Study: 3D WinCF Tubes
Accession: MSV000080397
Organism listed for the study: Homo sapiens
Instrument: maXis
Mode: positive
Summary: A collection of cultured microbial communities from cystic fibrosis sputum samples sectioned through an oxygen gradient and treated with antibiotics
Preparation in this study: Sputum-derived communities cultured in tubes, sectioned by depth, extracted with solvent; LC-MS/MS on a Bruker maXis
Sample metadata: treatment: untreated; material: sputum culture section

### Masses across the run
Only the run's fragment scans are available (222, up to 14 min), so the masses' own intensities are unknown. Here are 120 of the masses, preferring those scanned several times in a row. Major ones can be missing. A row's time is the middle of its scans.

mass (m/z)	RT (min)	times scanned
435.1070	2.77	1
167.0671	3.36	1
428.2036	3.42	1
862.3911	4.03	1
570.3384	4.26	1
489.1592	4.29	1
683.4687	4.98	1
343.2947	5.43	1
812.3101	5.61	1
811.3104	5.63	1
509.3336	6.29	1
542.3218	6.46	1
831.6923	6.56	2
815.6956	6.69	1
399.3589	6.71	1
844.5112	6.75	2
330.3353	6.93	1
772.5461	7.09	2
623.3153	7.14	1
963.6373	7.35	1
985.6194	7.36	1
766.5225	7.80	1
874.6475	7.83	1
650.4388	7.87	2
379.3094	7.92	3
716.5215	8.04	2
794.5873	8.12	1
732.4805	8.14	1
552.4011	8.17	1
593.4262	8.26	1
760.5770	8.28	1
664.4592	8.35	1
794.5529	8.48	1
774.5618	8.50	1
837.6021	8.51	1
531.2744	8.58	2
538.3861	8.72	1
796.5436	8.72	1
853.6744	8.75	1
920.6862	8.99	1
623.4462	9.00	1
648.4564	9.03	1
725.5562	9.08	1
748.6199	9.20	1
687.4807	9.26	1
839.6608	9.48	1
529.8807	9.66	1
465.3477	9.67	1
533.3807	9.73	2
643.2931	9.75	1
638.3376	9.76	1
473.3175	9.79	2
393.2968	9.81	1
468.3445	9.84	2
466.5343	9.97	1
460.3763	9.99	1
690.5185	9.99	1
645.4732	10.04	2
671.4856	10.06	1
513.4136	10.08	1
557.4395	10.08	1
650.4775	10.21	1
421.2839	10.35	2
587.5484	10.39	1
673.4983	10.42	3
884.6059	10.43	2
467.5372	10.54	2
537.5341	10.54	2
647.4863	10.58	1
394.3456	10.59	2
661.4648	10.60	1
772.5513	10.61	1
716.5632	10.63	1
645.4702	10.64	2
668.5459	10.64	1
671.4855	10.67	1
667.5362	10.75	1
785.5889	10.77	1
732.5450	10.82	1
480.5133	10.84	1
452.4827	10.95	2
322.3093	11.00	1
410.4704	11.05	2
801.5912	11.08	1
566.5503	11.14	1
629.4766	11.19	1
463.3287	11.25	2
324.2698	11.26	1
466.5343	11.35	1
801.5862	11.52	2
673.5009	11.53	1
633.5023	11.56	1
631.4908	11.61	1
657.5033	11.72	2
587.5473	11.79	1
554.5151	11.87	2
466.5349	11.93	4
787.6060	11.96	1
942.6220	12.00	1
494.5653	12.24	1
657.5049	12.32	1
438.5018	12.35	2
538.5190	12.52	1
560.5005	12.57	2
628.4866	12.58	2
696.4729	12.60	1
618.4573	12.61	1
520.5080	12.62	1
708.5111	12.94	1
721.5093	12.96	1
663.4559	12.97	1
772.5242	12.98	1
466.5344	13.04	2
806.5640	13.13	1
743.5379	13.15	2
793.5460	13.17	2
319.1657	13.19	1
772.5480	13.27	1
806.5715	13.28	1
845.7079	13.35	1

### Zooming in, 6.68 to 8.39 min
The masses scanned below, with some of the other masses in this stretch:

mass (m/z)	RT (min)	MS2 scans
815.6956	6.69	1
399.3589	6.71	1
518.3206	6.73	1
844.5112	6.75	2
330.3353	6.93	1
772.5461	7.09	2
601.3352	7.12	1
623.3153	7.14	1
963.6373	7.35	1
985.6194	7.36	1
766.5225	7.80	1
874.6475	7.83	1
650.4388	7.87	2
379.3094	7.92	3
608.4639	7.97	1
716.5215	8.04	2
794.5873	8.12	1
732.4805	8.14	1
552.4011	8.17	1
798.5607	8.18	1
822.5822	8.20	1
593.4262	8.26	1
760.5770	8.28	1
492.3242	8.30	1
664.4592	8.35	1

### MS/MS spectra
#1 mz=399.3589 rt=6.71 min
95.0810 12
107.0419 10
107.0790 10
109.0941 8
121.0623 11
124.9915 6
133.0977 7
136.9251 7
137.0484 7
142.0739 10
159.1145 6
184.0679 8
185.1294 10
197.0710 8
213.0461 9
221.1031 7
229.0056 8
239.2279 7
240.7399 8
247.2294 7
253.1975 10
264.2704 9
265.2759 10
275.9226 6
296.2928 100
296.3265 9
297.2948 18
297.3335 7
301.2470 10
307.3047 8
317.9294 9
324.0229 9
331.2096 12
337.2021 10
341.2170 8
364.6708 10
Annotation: Tentative composition C23H47N2O3+.
Peak formulas, by exact mass: 133.0977 = C5H13N2O2+; 185.1294 = C9H17N2O2+; 296.2928 = C19H38NO+; 301.2470 = C16H33N2O3+ loss of C7H14
Ranked candidates for C23H46N2O3 [M+H]+: 49% pendecamaine, CCCCCCCCCCCCCCCC(=O)NCCC[N+](C)(C)CC(=O)[O-]; 51% something else

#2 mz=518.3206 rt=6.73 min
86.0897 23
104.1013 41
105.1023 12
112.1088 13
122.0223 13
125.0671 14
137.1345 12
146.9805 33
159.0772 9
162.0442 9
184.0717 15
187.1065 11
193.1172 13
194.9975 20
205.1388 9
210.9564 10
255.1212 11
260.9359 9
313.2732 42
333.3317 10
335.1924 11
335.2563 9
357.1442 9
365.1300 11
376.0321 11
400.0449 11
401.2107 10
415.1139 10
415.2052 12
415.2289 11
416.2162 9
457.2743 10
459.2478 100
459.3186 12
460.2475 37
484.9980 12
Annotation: Tentatively the lipid LPC 16:0 (C24H50NO7P, [M+Na]+).

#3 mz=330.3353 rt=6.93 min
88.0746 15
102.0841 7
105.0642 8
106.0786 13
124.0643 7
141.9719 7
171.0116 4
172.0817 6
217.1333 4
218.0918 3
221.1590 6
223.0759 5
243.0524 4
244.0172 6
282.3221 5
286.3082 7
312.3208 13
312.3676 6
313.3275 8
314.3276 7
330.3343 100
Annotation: Tentative composition C20H44NO2+. This scan alone may not settle the call.

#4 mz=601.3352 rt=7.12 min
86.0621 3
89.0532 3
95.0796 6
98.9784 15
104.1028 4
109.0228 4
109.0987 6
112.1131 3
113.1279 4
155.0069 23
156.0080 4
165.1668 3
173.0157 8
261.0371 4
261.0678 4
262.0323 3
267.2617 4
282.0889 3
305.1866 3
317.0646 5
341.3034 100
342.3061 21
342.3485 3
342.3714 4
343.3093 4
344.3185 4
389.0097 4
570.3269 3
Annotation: Probably LPI 18:0, C27H53O12P, as [M+H]+.
Peak formulas, by exact mass: 341.3034 = C21H41O3+

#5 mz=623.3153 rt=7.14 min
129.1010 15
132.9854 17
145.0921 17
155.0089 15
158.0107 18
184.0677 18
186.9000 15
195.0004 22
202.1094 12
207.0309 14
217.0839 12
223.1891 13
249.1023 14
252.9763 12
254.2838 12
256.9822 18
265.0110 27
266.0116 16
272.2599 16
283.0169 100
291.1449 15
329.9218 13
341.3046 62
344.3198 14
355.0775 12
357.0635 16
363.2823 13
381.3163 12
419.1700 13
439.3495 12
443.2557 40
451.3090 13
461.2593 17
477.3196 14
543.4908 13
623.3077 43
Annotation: Elutes with scan 4, and the two masses fit one molecule, C27H53O12P, as [M+H]+ there and [M+Na]+ here. Going by this scan only: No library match. Formula: undetermined. Mass differences fit C6H10O5 to 461.2593.

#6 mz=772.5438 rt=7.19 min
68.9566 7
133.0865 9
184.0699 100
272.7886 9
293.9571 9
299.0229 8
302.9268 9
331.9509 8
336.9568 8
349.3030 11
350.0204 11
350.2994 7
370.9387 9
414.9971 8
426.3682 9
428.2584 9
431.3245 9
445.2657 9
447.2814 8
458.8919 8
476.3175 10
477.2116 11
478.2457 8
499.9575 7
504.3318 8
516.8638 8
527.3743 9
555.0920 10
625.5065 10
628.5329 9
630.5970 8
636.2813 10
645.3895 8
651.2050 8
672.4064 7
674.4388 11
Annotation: Tentative composition C42H79NO9P+. This scan alone may not settle the call.

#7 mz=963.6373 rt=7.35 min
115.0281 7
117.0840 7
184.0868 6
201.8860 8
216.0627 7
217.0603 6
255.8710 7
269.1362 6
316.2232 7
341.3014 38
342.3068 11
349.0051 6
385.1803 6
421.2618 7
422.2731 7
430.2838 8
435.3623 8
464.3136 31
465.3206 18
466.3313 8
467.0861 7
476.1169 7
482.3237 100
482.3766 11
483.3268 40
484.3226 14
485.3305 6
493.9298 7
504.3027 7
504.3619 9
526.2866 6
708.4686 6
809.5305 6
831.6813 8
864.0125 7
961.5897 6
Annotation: Tentative composition C46H97N2O14P2+. This scan alone may not settle the call.
Peak formulas, by exact mass: 216.0627 = C5H15NO6P+; 269.1362 = C14H21O5+; 341.3014 = C21H41O3+

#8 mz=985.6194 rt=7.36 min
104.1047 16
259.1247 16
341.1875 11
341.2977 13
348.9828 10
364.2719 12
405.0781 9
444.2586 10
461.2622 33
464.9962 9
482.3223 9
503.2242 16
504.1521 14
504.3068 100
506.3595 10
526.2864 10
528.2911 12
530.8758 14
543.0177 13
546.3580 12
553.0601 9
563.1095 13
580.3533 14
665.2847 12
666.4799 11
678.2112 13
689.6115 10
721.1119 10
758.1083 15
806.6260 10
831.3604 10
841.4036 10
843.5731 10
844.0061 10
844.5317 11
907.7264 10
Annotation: Tentative composition C46H96N2NaO14P2+. This scan alone may not settle the call.

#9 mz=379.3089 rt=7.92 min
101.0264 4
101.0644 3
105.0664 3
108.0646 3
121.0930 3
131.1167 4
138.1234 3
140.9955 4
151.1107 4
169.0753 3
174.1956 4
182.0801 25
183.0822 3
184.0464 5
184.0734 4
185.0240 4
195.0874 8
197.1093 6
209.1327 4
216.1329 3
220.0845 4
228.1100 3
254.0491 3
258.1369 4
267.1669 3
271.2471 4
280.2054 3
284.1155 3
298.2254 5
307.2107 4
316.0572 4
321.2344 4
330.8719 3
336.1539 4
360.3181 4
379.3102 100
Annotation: Tentative composition C24H40N2Na+. This scan alone may not settle the call.

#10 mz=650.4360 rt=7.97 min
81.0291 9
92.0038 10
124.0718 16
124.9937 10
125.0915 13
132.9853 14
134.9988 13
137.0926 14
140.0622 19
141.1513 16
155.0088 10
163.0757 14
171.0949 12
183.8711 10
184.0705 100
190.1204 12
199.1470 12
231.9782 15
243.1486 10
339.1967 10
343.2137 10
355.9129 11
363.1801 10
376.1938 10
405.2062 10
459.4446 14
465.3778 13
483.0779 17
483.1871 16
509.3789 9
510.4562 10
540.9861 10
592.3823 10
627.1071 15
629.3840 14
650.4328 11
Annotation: Tentative composition C33H65NO9P+. This scan alone may not settle the call.

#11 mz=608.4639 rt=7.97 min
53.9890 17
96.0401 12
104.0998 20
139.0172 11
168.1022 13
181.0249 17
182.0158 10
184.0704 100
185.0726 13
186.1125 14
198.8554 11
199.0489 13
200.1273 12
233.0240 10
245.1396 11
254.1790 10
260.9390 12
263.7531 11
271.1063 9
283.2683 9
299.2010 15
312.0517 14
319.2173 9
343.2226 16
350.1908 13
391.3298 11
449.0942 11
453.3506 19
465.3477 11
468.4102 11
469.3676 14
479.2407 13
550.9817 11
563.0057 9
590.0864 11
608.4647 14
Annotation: Tentative composition C32H67NO7P+.

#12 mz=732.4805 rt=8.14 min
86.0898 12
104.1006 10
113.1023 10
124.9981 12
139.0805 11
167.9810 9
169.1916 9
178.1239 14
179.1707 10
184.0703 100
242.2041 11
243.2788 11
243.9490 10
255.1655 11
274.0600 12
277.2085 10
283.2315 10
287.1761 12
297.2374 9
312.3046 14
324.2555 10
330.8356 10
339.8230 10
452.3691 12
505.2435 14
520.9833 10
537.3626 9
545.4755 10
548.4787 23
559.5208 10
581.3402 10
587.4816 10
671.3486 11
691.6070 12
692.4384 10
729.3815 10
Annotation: Tentative composition C38H71NO10P+.

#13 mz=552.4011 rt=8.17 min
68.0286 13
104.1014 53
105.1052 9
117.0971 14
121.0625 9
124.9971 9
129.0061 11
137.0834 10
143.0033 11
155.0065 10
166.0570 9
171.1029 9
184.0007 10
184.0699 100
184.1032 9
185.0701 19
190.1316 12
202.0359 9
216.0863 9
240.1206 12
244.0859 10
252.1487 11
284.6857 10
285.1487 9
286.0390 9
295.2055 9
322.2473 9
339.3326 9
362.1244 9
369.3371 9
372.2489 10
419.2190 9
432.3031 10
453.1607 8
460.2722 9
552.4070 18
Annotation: Composition C28H59NO7P+; not identified further.

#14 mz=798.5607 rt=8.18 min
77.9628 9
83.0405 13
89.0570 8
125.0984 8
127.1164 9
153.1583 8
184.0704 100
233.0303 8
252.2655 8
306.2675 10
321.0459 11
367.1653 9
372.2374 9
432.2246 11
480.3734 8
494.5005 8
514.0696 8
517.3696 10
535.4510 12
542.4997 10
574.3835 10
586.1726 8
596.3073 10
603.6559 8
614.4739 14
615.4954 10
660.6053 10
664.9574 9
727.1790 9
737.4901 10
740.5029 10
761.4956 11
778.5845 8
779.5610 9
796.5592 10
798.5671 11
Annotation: Tentative composition C44H81NO9P+.

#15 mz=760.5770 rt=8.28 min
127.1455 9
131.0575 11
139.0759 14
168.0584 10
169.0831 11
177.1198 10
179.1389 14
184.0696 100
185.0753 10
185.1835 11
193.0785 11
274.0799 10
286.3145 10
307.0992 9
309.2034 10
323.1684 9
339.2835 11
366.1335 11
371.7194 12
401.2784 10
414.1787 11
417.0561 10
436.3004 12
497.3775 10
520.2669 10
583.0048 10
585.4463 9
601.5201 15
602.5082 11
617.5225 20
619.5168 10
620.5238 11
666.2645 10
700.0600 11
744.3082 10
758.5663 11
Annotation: Tentative composition C42H83NO8P+. This scan alone may not settle the call.

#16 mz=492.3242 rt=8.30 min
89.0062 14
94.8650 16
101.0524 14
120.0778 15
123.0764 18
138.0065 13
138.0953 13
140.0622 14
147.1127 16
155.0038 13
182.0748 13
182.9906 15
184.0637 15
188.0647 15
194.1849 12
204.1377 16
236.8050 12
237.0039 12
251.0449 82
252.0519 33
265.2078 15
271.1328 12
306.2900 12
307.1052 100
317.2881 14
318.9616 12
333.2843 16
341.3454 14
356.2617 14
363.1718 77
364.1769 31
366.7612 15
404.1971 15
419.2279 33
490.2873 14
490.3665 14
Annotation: Tentative composition C28H47NO4P+. Another ion of the same compound would help confirm this.

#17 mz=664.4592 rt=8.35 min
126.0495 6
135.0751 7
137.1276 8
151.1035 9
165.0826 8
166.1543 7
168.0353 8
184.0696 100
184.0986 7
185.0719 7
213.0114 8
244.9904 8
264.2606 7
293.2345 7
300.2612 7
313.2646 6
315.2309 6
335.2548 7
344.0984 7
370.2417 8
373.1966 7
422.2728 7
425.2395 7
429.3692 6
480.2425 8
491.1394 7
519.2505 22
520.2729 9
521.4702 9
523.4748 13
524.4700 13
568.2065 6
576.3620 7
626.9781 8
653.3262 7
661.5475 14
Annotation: Composition C34H67NO9P+; not identified further. This scan alone may not settle the call.

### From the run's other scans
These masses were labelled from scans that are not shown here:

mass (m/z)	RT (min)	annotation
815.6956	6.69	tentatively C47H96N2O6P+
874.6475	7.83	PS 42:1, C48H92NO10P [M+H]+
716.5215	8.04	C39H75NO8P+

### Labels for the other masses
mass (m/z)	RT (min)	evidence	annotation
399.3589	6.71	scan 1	tentatively C23H47N2O3+
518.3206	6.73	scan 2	tentatively LPC 16:0, C24H50NO7P [M+Na]+
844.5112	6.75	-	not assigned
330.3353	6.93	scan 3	tentatively C20H44NO2+
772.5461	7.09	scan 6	tentatively C42H79NO9P+
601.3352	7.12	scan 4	likely LPI 18:0, C27H53O12P [M+H]+
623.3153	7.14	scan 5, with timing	probably [M+Na]+ of the molecule that gives 601.3352 (likely LPI 18:0)
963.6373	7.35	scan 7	tentatively C46H97N2O14P2+
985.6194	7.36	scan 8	tentatively C46H96N2NaO14P2+
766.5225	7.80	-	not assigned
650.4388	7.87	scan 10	tentatively C33H65NO9P+
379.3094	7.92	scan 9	tentatively C24H40N2Na+
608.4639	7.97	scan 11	tentatively C32H67NO7P+
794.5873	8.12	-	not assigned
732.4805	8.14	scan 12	tentatively C38H71NO10P+
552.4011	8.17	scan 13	probably C28H59NO7P+
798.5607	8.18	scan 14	tentatively C44H81NO9P+
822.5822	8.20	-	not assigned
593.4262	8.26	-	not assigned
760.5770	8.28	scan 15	tentatively C42H83NO8P+
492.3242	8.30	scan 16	tentatively C28H47NO4P+
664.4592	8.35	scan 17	probably C34H67NO9P+

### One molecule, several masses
- At 7.12 min, 2 masses probably come from one molecule, likely LPI 18:0 (C27H53O12P): 601.3352 [M+H]+ and 623.3153 [M+Na]+.